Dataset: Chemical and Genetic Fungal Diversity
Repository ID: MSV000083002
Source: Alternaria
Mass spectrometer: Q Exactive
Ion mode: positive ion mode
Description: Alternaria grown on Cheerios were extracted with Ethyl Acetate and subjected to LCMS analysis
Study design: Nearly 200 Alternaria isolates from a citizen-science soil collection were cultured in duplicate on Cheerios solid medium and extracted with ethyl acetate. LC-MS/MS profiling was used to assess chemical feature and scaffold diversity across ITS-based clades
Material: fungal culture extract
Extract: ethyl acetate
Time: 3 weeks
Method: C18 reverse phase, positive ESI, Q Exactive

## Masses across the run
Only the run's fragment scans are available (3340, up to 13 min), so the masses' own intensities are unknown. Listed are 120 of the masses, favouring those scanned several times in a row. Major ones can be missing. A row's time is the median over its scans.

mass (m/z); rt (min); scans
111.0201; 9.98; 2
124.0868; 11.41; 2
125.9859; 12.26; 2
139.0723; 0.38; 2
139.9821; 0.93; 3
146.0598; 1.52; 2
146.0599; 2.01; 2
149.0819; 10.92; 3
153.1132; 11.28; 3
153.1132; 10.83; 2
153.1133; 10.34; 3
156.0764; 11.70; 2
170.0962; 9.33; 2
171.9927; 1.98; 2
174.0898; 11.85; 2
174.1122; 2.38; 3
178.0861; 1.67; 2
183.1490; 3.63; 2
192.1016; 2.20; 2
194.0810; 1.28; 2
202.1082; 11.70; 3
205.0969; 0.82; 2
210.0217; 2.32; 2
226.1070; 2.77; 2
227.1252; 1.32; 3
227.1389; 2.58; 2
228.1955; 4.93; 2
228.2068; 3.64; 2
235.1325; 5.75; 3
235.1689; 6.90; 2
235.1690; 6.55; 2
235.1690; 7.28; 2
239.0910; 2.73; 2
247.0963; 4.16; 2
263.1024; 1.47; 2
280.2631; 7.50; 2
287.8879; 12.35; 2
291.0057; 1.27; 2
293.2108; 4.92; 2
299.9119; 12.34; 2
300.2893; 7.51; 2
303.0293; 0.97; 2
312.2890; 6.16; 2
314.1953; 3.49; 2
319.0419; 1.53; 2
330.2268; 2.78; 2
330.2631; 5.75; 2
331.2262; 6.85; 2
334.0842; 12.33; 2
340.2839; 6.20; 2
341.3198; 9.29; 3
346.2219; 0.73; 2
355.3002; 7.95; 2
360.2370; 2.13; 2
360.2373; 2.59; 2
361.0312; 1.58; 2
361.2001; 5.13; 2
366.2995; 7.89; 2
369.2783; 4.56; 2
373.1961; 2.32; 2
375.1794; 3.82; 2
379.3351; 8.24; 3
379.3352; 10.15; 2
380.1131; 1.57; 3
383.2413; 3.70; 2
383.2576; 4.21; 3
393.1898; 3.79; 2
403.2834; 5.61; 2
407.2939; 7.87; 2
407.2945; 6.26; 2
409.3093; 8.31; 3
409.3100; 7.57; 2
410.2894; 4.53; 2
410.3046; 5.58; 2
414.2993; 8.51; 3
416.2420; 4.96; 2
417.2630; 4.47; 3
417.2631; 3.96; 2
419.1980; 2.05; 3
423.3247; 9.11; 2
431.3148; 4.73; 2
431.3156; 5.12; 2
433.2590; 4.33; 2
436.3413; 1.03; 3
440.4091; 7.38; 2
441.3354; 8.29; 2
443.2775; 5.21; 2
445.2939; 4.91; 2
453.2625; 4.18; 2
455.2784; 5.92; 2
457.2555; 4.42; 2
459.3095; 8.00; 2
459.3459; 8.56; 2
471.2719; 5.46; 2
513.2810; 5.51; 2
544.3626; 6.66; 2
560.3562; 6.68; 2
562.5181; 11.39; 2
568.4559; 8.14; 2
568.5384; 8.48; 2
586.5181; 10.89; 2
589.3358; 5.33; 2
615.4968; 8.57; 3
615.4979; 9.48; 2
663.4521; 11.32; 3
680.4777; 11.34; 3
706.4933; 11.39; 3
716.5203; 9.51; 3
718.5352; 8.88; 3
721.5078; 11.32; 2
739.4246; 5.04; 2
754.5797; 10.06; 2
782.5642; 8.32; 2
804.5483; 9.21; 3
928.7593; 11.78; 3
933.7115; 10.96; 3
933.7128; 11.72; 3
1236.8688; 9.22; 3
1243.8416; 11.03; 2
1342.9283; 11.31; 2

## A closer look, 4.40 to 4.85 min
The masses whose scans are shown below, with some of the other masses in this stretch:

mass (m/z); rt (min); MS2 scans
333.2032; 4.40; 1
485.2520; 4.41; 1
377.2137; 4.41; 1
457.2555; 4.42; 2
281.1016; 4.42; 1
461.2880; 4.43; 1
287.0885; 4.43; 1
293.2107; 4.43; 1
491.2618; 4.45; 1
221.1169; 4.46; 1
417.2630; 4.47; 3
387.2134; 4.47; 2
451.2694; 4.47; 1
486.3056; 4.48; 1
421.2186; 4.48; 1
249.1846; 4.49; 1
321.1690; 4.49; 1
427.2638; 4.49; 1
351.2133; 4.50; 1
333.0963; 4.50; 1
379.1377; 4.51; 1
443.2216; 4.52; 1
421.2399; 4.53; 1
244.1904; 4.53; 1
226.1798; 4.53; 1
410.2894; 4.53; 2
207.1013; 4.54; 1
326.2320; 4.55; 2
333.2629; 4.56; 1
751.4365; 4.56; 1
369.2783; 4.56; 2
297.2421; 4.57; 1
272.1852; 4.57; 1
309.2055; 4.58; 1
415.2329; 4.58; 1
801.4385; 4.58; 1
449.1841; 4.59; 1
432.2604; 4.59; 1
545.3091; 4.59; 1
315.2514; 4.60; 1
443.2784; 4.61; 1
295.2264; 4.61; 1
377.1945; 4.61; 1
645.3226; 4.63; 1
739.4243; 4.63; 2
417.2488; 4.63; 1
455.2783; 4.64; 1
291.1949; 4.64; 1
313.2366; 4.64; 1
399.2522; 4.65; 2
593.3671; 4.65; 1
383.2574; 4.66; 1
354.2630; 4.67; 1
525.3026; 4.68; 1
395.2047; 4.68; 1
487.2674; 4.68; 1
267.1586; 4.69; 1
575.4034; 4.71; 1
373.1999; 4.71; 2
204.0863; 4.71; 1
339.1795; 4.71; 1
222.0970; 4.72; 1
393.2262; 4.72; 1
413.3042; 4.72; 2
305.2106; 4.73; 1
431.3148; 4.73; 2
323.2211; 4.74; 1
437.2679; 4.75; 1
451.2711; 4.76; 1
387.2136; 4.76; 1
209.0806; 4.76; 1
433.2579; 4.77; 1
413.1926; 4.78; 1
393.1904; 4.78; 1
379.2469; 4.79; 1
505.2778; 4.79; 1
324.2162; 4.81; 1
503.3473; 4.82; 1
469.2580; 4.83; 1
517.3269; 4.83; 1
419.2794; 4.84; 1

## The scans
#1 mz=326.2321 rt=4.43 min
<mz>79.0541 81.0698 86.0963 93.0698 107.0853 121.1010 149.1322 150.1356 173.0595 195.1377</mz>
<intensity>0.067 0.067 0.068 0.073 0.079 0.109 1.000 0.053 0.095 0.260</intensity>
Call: The ion is C18H32NO4+. (p = 1.00).
Peaks:
- 195.1377 = C12H19O2+
- 173.0595 = C11H9O2+
- 149.1322 = C11H17+
- 107.0853 = C8H11+
- 93.0698 = C7H9+
- 86.0963 = C5H12N+
- 81.0698 = C6H9+
- 79.0541 = C6H7+

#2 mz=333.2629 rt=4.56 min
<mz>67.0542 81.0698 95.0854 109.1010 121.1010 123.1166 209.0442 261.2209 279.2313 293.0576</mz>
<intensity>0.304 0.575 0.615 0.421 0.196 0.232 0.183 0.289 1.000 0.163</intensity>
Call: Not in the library, but it fragments like 13,14-dihydro Prostaglandin F1-alpha (CCCCCC(O)CCC1C(O)CC(O)C1CCCCCCC(=O)O) offset by -26.0157 = -C2H2. Formula C18H36O5, [M+H]+. Likely change: C2H2 fewer. The scaffold is a hypothesis.
Peaks:
- 279.2313 = C18H31O2+
- 261.2209 = C18H29O+
- 123.1166 = C9H15+
- 109.1010 = C8H13+
- 95.0854 = C7H11+
- 81.0698 = C6H9+
- 67.0542 = C5H7+

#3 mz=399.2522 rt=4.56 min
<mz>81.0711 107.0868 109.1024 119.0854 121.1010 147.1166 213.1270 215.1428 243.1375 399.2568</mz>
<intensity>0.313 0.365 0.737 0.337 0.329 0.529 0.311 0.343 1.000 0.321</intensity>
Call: The ion is C25H35O4+. (p = 1.00).
Peaks:
- 399.2568 = precursor
- 243.1375 = C16H19O2+
- 215.1428 = C15H19O+
- 213.1270 = C15H17O+
- 147.1166 = C11H15+
- 119.0854 = C9H11+

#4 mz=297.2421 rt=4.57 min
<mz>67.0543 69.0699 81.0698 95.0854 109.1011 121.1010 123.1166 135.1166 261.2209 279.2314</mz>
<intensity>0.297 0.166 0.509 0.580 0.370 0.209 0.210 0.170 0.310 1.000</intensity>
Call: The ion is C18H33O3+. (p = 1.00).
Peaks:
- 279.2314 = C18H31O2+
- 261.2209 = C18H29O+
- 135.1166 = C10H15+
- 123.1166 = C9H15+
- 109.1011 = C8H13+
- 95.0854 = C7H11+
- 81.0698 = C6H9+
- 69.0699 = C5H9+
- 67.0543 = C5H7+

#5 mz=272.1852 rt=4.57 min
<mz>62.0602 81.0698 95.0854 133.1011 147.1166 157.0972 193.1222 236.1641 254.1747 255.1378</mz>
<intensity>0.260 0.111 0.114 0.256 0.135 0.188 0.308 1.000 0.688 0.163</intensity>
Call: A weak lead: NAE 12:2;O2, C14H25NO4, [M+H]+. (p = 0.50).
Peaks:
- 254.1747 = C14H24NO3+
- 236.1641 = C14H22NO2+
- 193.1222 = C12H17O2+
- 147.1166 = C11H15+
- 133.1011 = C10H13+
- 95.0854 = C7H11+
- 81.0698 = C6H9+
- 62.0602 = C2H8NO+

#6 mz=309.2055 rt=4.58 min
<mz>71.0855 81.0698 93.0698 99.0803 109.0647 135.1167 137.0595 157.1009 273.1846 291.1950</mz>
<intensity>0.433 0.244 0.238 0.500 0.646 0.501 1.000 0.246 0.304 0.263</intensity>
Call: The ion is C18H29O4+. (p = 1.00).
Peaks:
- 291.1950 = C18H27O3+
- 273.1846 = C18H25O2+
- 157.1009 = C12H13+
- 137.0595 = C8H9O2+
- 135.1167 = C10H15+
- 109.0647 = C7H9O+
- 99.0803 = C6H11O+
- 93.0698 = C7H9+
- 81.0698 = C6H9+
- 71.0855 = C5H11+

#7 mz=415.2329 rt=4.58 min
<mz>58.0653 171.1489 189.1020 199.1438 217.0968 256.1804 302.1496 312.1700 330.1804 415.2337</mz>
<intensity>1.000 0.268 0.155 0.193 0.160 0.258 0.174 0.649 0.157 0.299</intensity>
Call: [M+H]+ of Tentoxin (C22H30N4O4); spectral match. CC(C)CC1NC(=O)C(C)N(C)C(=O)CNC(=O)C(=Cc2ccccc2)N(C)C1=O Isomers are not excluded.
Peaks:
- 415.2337 = precursor
- 330.1804 = C18H24N3O3+
- 312.1700 = C18H22N3O2+
- 302.1496 = C16H20N3O3+
- 256.1804 = C16H22N3+
- 217.0968 = C12H13N2O2+
- 199.1438 = C10H19N2O2+
- 189.1020 = C11H13N2O+
- 171.1489 = C9H19N2O+
- 58.0653 = C3H8N+

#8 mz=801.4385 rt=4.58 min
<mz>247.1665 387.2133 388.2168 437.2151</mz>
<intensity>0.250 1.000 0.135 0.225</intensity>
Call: Tentative composition C42H66NaO13+. This ion alone may not settle the call. (p = 0.52).
Peaks:
- 387.2133 = C21H32NaO5+
- 247.1665 = C14H24NaO2+

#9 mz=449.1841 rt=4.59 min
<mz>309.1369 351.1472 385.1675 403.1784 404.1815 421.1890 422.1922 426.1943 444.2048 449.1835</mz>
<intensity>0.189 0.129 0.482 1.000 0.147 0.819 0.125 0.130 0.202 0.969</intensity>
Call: Mass differences fit CO to 421.1890, CH2O2 to 403.1784, CH2O2 + H2O to 385.1675. Ranked ion formulas (unconfirmed): C21H29N4O5S+, score 0.24. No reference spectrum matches.

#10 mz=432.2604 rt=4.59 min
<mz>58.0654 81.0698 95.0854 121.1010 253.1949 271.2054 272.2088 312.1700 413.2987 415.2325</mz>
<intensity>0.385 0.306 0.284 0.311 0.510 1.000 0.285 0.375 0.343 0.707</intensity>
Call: Appears at about the same time as scan 7, and together they fit one molecule, C22H30N4O4, as [M+H]+ there and [M+NH4]+ here. That would make the ion C22H34N5O4+.
Peaks:
- 415.2325 = C22H31N4O4+
- 312.1700 = C18H22N3O2+
- 271.2054 = C19H27O+
- 253.1949 = C19H25+
- 95.0854 = C7H11+
- 81.0698 = C6H9+
- 58.0654 = C3H8N+

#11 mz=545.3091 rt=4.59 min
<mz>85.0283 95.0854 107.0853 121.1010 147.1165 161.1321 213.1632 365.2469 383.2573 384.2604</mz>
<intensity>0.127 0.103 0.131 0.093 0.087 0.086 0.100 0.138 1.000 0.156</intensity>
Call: The ion is C31H45O8+. (p = 0.98).
Peaks:
- 383.2573 = C25H35O3+
- 365.2469 = C25H33O2+
- 213.1632 = C16H21+
- 161.1321 = C12H17+
- 147.1165 = C11H15+
- 107.0853 = C8H11+
- 95.0854 = C7H11+
- 85.0283 = C4H5O2+

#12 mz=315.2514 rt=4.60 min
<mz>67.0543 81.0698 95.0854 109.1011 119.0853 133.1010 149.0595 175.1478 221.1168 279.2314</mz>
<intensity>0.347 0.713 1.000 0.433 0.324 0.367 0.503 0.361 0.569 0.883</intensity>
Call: Likely formula C18H34O4 ([M+H]+, ion C18H35O4+). (p = 0.72).
Peaks:
- 279.2314 = C18H31O2+
- 133.1010 = C10H13+
- 119.0853 = C9H11+
- 109.1011 = C8H13+
- 95.0854 = C7H11+
- 81.0698 = C6H9+
- 67.0543 = C5H7+

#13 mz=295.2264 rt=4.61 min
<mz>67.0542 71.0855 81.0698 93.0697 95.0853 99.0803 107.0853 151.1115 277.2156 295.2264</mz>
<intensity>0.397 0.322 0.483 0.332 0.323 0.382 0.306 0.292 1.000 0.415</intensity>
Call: The ion is C18H31O3+. (p = 1.00).
Peaks:
- 295.2264 = precursor
- 277.2156 = C18H29O2+
- 151.1115 = C10H15O+
- 107.0853 = C8H11+
- 99.0803 = C6H11O+
- 95.0853 = C7H11+
- 93.0697 = C7H9+
- 81.0698 = C6H9+
- 71.0855 = C5H11+
- 67.0542 = C5H7+

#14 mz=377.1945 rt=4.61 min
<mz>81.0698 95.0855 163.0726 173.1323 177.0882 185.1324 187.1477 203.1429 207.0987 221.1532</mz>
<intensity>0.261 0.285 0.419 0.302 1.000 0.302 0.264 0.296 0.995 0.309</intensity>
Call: Likely formula C21H28O6 ([M+H]+, ion C21H29O6+). This scan alone may not settle the call. (p = 0.87).
Peaks:
- 221.1532 = C14H21O2+
- 203.1429 = C14H19O+
- 187.1477 = C14H19+
- 185.1324 = C14H17+
- 173.1323 = C13H17+
- 95.0855 = C7H11+
- 81.0698 = C6H9+

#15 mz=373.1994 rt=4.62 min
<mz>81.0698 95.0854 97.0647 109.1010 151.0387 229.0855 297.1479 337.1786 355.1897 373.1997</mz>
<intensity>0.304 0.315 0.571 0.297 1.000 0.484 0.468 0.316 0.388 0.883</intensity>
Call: The ion is C22H29O5+. (p = 1.00).
Peaks:
- 373.1997 = precursor
- 355.1897 = C22H27O4+
- 337.1786 = C22H25O3+
- 297.1479 = C19H21O3+
- 229.0855 = C14H13O3+
- 151.0387 = C8H7O3+
- 109.1010 = C8H13+
- 97.0647 = C6H9O+
- 95.0854 = C7H11+
- 81.0698 = C6H9+

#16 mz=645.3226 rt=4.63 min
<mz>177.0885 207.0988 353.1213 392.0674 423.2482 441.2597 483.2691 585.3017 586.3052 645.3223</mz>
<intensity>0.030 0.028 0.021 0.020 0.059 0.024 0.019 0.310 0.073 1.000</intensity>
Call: Likely formula C33H50O11 ([M+Na]+, ion C33H50NaO11+). (p = 0.96).
Peaks:
- 645.3223 = precursor
- 585.3017 = C31H46NaO9+
- 441.2597 = C25H38NaO5+
- 353.1213 = C15H22NaO8+
- 207.0988 = C10H16NaO3+
- 177.0885 = C9H14NaO2+

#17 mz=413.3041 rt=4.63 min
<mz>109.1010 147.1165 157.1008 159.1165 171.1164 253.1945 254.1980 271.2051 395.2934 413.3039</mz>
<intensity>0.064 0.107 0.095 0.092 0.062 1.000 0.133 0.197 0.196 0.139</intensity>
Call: Level 3: related to the [M+H-H2O]+ ion of diosgenin, CC1CCC2(OC1)OC1CC3C4CC=C5CC(O)CCC5(C)C4CCC3(C)C1C2C, with +O (+15.9949 Da). Ion formula C27H41O3+. Reads as an extra oxygen (hydroxylated or oxidized form). The scaffold is a hypothesis.
Peaks:
- 413.3039 = precursor
- 395.2934 = C27H39O2+
- 271.2051 = C19H27O+
- 253.1945 = C19H25+
- 171.1164 = C13H15+
- 159.1165 = C12H15+
- 157.1008 = C12H13+
- 147.1165 = C11H15+
- 109.1010 = C8H13+

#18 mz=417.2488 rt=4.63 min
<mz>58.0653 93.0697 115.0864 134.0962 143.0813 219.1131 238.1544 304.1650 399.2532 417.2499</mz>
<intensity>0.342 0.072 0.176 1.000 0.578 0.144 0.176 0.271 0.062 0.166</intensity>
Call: Likely formula C22H32N4O4 ([M+H]+, ion C22H33N4O4+). (p = 0.99). Class: Carboxylic acids and derivatives.
Peaks:
- 417.2499 = precursor
- 304.1650 = C16H22N3O3+
- 238.1544 = C12H20N3O2+
- 219.1131 = C12H15N2O2+
- 143.0813 = C6H11N2O2+
- 134.0962 = C9H12N+
- 115.0864 = C5H11N2O+
- 93.0697 = C7H9+
- 58.0653 = C3H8N+

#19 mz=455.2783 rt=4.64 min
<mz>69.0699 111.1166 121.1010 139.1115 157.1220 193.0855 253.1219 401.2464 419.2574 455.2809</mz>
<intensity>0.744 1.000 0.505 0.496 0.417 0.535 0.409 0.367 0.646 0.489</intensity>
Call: The ion is C28H39O5+. (p = 0.99).
Peaks:
- 455.2809 = precursor
- 419.2574 = C28H35O3+
- 401.2464 = C28H33O2+
- 253.1219 = C17H17O2+
- 193.0855 = C11H13O3+
- 157.1220 = C9H17O2+
- 139.1115 = C9H15O+
- 111.1166 = C8H15+
- 69.0699 = C5H9+

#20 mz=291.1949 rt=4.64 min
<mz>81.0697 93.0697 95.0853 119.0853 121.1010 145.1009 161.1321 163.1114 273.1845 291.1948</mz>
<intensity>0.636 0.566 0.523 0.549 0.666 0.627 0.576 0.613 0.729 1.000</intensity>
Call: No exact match. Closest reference: FA 18:3;O ([M+H-H2O]+ 277.2162), shifted by +13.9793 (+O -H2). Ion formula C18H27O3+. Most simply CH2 oxidized to a carbonyl, position undetermined. Treat the relationship as a lead only.
Peaks:
- 291.1948 = precursor
- 273.1845 = C18H25O2+
- 163.1114 = C11H15O+
- 161.1321 = C12H17+
- 145.1009 = C11H13+
- 119.0853 = C9H11+
- 95.0853 = C7H11+
- 93.0697 = C7H9+
- 81.0697 = C6H9+

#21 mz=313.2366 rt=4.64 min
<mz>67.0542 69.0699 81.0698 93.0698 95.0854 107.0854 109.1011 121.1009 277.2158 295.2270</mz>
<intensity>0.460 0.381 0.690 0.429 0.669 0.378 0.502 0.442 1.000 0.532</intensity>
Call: The ion is C18H33O4+. (p = 1.00).
Peaks:
- 295.2270 = C18H31O3+
- 277.2158 = C18H29O2+
- 109.1011 = C8H13+
- 107.0854 = C8H11+
- 95.0854 = C7H11+
- 93.0698 = C7H9+
- 81.0698 = C6H9+
- 69.0699 = C5H9+
- 67.0542 = C5H7+

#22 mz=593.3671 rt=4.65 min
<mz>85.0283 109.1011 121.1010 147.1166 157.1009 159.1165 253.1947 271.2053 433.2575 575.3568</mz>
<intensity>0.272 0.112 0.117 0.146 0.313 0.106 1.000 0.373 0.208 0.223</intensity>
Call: The ion is C33H53O9+. (p = 1.00).
Peaks:
- 575.3568 = C33H51O8+
- 433.2575 = C25H37O6+
- 271.2053 = C19H27O+
- 253.1947 = C19H25+
- 159.1165 = C12H15+
- 157.1009 = C12H13+
- 147.1166 = C11H15+
- 109.1011 = C8H13+
- 85.0283 = C4H5O2+

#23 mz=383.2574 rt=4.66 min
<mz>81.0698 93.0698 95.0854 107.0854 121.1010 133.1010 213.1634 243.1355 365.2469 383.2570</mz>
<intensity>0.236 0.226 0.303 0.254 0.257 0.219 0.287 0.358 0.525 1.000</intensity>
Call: The ion is C25H35O3+. (p = 1.00).
Peaks:
- 383.2570 = precursor
- 365.2469 = C25H33O2+
- 213.1634 = C16H21+
- 133.1010 = C10H13+
- 107.0854 = C8H11+
- 95.0854 = C7H11+
- 93.0698 = C7H9+
- 81.0698 = C6H9+

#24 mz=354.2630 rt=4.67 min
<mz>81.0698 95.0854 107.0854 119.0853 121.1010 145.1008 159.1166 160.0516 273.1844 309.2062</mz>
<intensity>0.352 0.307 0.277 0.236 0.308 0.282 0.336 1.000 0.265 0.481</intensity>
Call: Likely formula C20H32O4 ([M+NH4]+, ion C20H36NO4+). (p = 0.97).
Peaks:
- 309.2062 = C18H29O4+
- 273.1844 = C18H25O2+
- 160.0516 = C10H8O2+•
- 159.1166 = C12H15+
- 145.1008 = C11H13+
- 119.0853 = C9H11+
- 107.0854 = C8H11+
- 95.0854 = C7H11+
- 81.0698 = C6H9+

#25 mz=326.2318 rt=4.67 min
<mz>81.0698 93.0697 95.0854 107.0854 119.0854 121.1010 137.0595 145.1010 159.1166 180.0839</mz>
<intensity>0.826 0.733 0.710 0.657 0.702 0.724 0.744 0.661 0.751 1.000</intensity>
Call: Likely formula C18H28O4 ([M+NH4]+, ion C18H32NO4+). (p = 0.95).
Peaks:
- 159.1166 = C12H15+
- 145.1010 = C11H13+
- 137.0595 = C8H9O2+
- 119.0854 = C9H11+
- 107.0854 = C8H11+
- 95.0854 = C7H11+
- 93.0697 = C7H9+
- 81.0698 = C6H9+

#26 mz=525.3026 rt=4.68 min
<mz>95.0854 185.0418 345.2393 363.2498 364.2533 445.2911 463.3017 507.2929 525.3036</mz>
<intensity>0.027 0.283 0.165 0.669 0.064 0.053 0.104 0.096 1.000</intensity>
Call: Likely formula C26H46O9 ([M+Na]+, ion C26H46NaO9+). (p = 0.98).
Peaks:
- 525.3036 = precursor
- 507.2929 = C26H44NaO8+
- 463.3017 = C25H44NaO6+
- 445.2911 = C25H42NaO5+
- 363.2498 = C20H36NaO4+
- 345.2393 = C20H34NaO3+
- 185.0418 = C6H10NaO5+
- 95.0854 = C7H11+

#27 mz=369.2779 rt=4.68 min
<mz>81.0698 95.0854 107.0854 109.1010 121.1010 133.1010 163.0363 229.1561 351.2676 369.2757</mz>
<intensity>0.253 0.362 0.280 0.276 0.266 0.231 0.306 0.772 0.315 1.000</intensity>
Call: The ion is C25H37O2+. (p = 0.98).
Peaks:
- 369.2757 = precursor
- 351.2676 = C25H35O+
- 133.1010 = C10H13+
- 109.1010 = C8H13+
- 107.0854 = C8H11+
- 95.0854 = C7H11+
- 81.0698 = C6H9+

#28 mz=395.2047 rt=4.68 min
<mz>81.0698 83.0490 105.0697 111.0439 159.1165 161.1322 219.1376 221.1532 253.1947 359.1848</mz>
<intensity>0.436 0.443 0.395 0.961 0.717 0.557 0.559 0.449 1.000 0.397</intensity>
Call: Tentative composition C21H31O7+. (p = 0.54).
Peaks:
- 359.1848 = C21H27O5+
- 253.1947 = C19H25+
- 221.1532 = C14H21O2+
- 219.1376 = C14H19O2+
- 161.1322 = C12H17+
- 159.1165 = C12H15+
- 111.0439 = C6H7O2+
- 105.0697 = C8H9+
- 83.0490 = C5H7O+
- 81.0698 = C6H9+

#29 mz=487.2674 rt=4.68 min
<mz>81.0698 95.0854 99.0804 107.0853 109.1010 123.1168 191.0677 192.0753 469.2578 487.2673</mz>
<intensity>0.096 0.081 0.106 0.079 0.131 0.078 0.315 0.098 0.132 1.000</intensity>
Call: The ion is C28H39O7+. This scan alone may not settle the call. (p = 0.95).
Candidates for C28H38O7 [M+H]+, with the chance of each:
- Bongkrek acid, COC(CC=CC=CCCC=CCC(C)C=CC(=CC(=O)O)CC(=O)O)C(C)=CC=C(C)C(=O)O (0.13)
- something else (0.87)
Peaks:
- 487.2673 = precursor
- 469.2578 = C28H37O6+
- 123.1168 = C9H15+
- 109.1010 = C8H13+
- 107.0853 = C8H11+
- 99.0804 = C6H11O+
- 95.0854 = C7H11+
- 81.0698 = C6H9+

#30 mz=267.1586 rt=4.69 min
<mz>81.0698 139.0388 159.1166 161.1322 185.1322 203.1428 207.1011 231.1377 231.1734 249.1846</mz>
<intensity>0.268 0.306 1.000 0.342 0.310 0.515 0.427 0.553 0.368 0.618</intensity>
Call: Likely formula C15H22O4 ([M+H]+, ion C15H23O4+). (p = 0.75).
Peaks:
- 231.1377 = C15H19O2+
- 207.1011 = C12H15O3+
- 203.1428 = C14H19O+
- 185.1322 = C14H17+
- 161.1322 = C12H17+
- 159.1166 = C12H15+
- 139.0388 = C7H7O3+
- 81.0698 = C6H9+

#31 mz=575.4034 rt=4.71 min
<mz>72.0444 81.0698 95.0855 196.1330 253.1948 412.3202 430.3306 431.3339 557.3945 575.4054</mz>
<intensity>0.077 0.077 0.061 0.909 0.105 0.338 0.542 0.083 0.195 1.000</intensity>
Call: Tentative composition C33H55N2O6+. (p = 0.76).
Peaks:
- 575.4054 = precursor
- 557.3945 = C33H53N2O5+
- 430.3306 = C27H44NO3+
- 412.3202 = C27H42NO2+
- 253.1948 = C19H25+
- 196.1330 = C11H18NO2+
- 95.0855 = C7H11+
- 81.0698 = C6H9+
- 72.0444 = C3H6NO+

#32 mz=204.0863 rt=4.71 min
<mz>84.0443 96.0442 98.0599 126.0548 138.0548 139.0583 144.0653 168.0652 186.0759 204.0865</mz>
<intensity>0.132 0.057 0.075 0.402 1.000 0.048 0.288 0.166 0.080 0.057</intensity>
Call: The ion is C8H14NO5+. (p = 1.00). Class: Organooxygen compounds.
Peaks:
- 204.0865 = precursor
- 186.0759 = C8H12NO4+
- 168.0652 = C8H10NO3+
- 144.0653 = C6H10NO3+
- 138.0548 = C7H8NO2+
- 126.0548 = C6H8NO2+
- 98.0599 = C5H8NO+
- 96.0442 = C5H6NO+
- 84.0443 = C4H6NO+

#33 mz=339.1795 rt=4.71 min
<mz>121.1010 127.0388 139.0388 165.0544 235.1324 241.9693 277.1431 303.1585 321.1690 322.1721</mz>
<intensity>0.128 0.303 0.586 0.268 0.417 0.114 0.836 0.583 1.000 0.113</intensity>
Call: Likely formula C18H26O6 ([M+H]+, ion C18H27O6+). (p = 0.82).
Peaks:
- 321.1690 = C18H25O5+
- 303.1585 = C18H23O4+
- 277.1431 = C16H21O4+
- 235.1324 = C14H19O3+
- 165.0544 = C9H9O3+
- 139.0388 = C7H7O3+
- 127.0388 = C6H7O3+

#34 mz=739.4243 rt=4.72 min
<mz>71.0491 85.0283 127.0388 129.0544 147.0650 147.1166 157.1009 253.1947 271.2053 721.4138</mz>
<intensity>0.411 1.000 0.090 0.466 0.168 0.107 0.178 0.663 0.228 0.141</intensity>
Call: Tentatively CC1OC(OC2C(OC3CCC4(C)C(=CCC5C4CCC4(C)C5CC5OC6(CCC(CO)CO6)C(C)C54)C3)OC(CO)C(O)C2O)C(O)C(O)C1O or a related isomer (C39H62O13, [M+H]+). (p = 0.52).
Peaks:
- 721.4138 = C39H61O12+
- 271.2053 = C19H27O+
- 253.1947 = C19H25+
- 157.1009 = C12H13+
- 147.1166 = C11H15+
- 147.0650 = C6H11O4+
- 129.0544 = C6H9O3+
- 127.0388 = C6H7O3+
- 85.0283 = C4H5O2+
- 71.0491 = C4H7O+

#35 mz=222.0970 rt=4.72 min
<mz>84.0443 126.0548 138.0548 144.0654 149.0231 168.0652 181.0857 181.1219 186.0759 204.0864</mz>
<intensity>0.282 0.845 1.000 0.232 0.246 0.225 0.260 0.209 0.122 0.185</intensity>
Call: The ion is C8H16NO6+. This ion alone may not settle the call. (p = 0.97).
Peaks:
- 204.0864 = C8H14NO5+
- 186.0759 = C8H12NO4+
- 168.0652 = C8H10NO3+
- 144.0654 = C6H10NO3+
- 138.0548 = C7H8NO2+
- 126.0548 = C6H8NO2+
- 84.0443 = C4H6NO+

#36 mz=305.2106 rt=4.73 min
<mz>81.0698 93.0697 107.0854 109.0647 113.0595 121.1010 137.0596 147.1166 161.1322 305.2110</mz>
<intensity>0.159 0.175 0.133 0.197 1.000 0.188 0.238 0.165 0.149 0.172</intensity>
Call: The ion is C19H29O3+. (p = 1.00).
Peaks:
- 305.2110 = precursor
- 161.1322 = C12H17+
- 147.1166 = C11H15+
- 137.0596 = C8H9O2+
- 113.0595 = C6H9O2+
- 109.0647 = C7H9O+
- 107.0854 = C8H11+
- 93.0697 = C7H9+
- 81.0698 = C6H9+

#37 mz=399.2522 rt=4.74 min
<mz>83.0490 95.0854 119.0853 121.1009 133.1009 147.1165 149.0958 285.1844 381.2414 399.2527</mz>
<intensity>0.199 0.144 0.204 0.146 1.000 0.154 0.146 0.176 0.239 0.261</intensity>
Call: The ion is C25H35O4+. (p = 1.00).
Peaks:
- 399.2527 = precursor
- 381.2414 = C25H33O3+
- 285.1844 = C19H25O2+
- 149.0958 = C10H13O+
- 147.1165 = C11H15+
- 133.1009 = C10H13+
- 119.0853 = C9H11+
- 95.0854 = C7H11+
- 83.0490 = C5H7O+

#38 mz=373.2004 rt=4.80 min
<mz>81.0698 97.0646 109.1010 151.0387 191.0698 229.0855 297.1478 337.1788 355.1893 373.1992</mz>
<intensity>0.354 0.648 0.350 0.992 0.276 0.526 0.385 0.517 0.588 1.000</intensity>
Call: The ion is C22H29O5+. (p = 1.00).
Peaks:
- 373.1992 = precursor
- 355.1893 = C22H27O4+
- 337.1788 = C22H25O3+
- 297.1478 = C19H21O3+
- 229.0855 = C14H13O3+
- 191.0698 = C11H11O3+
- 151.0387 = C8H7O3+
- 109.1010 = C8H13+
- 97.0646 = C6H9O+
- 81.0698 = C6H9+

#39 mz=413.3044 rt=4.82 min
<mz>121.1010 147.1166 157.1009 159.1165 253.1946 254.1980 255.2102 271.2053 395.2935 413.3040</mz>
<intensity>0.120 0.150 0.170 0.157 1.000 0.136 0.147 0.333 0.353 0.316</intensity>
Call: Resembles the [M+H-H2O]+ spectrum of diosgenin (CC1CCC2(OC1)OC1CC3C4CC=C5CC(O)CCC5(C)C4CCC3(C)C1C2C, m/z 397.3101); the precursor differs by +O. Ion formula C27H41O3+. Most simply an extra oxygen (hydroxylated or oxidized form), position undetermined. The formula is firmer than the structure.
Peaks:
- 413.3040 = precursor
- 395.2935 = C27H39O2+
- 271.2053 = C19H27O+
- 253.1946 = C19H25+
- 159.1165 = C12H15+
- 157.1009 = C12H13+
- 147.1166 = C11H15+

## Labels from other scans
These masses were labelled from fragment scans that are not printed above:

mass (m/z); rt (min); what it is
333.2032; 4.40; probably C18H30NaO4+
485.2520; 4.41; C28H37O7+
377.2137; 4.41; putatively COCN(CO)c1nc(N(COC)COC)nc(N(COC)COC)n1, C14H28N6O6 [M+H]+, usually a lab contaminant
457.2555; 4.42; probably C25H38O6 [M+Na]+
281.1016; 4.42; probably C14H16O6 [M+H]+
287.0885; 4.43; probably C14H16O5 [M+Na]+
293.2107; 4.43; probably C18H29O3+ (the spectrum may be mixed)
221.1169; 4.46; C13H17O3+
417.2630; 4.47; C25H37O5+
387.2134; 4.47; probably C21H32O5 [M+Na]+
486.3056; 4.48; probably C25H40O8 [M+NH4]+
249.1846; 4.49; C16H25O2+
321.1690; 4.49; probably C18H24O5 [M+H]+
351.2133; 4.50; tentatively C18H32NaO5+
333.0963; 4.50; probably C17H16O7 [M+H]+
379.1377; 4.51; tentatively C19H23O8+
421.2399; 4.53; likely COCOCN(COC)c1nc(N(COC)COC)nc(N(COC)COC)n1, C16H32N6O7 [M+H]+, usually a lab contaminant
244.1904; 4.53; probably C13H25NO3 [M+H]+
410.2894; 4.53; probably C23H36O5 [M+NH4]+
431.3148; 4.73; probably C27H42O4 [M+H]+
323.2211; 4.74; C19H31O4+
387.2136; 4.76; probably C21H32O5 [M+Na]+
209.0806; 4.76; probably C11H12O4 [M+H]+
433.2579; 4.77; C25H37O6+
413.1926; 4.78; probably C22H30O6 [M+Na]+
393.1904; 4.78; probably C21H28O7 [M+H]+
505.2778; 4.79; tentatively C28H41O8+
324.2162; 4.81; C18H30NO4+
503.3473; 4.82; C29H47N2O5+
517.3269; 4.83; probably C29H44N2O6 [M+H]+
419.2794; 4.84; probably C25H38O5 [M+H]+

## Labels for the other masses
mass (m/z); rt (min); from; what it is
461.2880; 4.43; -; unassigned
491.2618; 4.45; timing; probably [M+Na]+ of the molecule that gives 486.3056 (C25H40O8)
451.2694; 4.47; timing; probably [M+H-H2O]+ of the molecule that gives 486.3056 (C25H40O8)
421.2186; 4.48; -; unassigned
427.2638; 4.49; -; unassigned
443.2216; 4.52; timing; probably [M+Na]+ of the molecule that gives 421.2399 (likely COCOCN(COC)c1nc(N(COC)COC)nc(N(COC)COC)n1), usually a lab contaminant
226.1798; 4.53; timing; probably [M+H-H2O]+ of the molecule that gives 244.1904 (C13H25NO3)
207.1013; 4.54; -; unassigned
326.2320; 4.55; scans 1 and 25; probably C18H28O4 [M+NH4]+
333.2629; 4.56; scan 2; probably C18H36O5 [M+H]+
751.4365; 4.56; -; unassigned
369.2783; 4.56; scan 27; C25H37O2+
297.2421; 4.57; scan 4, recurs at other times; C18H33O3+ (perhaps background, or a peak's tail)
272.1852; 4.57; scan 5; tentatively NAE 12:2;O2, C14H25NO4 [M+H]+
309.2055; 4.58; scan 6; C18H29O4+
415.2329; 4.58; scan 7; putatively Tentoxin or an isomer, C22H30N4O4 [M+H]+
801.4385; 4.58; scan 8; tentatively C42H66NaO13+
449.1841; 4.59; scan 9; unassigned
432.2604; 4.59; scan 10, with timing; probably [M+NH4]+ of the molecule that gives 415.2329 (putatively Tentoxin or an isomer)
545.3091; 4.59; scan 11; C31H45O8+
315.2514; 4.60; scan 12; probably C18H34O4 [M+H]+
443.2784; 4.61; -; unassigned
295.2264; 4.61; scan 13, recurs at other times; C18H31O3+ (perhaps background, or a peak's tail)
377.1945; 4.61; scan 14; probably C21H28O6 [M+H]+
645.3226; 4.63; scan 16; probably C33H50O11 [M+Na]+
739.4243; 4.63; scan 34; tentatively CC1OC(OC2C(OC3CCC4(C)C(=CCC5C4CCC4(C)C5CC5OC6(CCC(CO)CO6)C(C)C54)C3)OC(CO)C(O)C2O)C(O)C(O)C1O or an isomer, C39H62O13 [M+H]+
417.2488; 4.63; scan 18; probably C22H32N4O4 [M+H]+
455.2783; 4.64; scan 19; C28H39O5+
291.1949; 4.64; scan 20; C18H27O3+
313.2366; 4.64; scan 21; C18H33O4+
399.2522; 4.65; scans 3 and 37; C25H35O4+
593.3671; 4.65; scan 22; C33H53O9+
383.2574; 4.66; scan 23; C25H35O3+
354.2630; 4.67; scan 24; probably C20H32O4 [M+NH4]+
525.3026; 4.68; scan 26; probably C26H46O9 [M+Na]+
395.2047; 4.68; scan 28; tentatively C21H31O7+
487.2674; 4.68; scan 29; probably C28H39O7+
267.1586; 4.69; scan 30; probably C15H22O4 [M+H]+
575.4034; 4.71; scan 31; tentatively C33H55N2O6+
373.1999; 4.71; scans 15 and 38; C22H29O5+
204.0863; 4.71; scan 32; C8H14NO5+
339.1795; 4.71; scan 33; probably C18H26O6 [M+H]+
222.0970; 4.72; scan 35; probably C8H16NO6+
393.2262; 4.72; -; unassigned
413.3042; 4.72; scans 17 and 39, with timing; probably [M+H-H2O]+ of the molecule that gives 431.3148 (C27H42O4)
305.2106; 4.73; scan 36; C19H29O3+
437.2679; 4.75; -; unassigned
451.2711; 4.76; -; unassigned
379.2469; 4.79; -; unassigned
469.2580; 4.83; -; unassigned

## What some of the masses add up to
- At 4.48 min, 3 masses probably come from one molecule, C25H40O8: 486.3056 [M+NH4]+, 491.2618 [M+Na]+ and 451.2694 [M+H-H2O]+.
- At 4.53 min, 2 masses probably come from one molecule, likely COCOCN(COC)c1nc(N(COC)COC)nc(N(COC)COC)n1 (C16H32N6O7), usually a lab contaminant: 421.2399 [M+H]+ and 443.2216 [M+Na]+.
- At 4.53 min, 2 masses probably come from one molecule, C13H25NO3: 244.1904 [M+H]+ and 226.1798 [M+H-H2O]+.
- At 4.58 min, 2 masses probably come from one molecule, putatively Tentoxin or an isomer (C22H30N4O4): 415.2329 [M+H]+ and 432.2604 [M+NH4]+.
- At 4.73 min, 2 masses probably come from one molecule, C27H42O4: 431.3148 [M+H]+ and 413.3042 [M+H-H2O]+.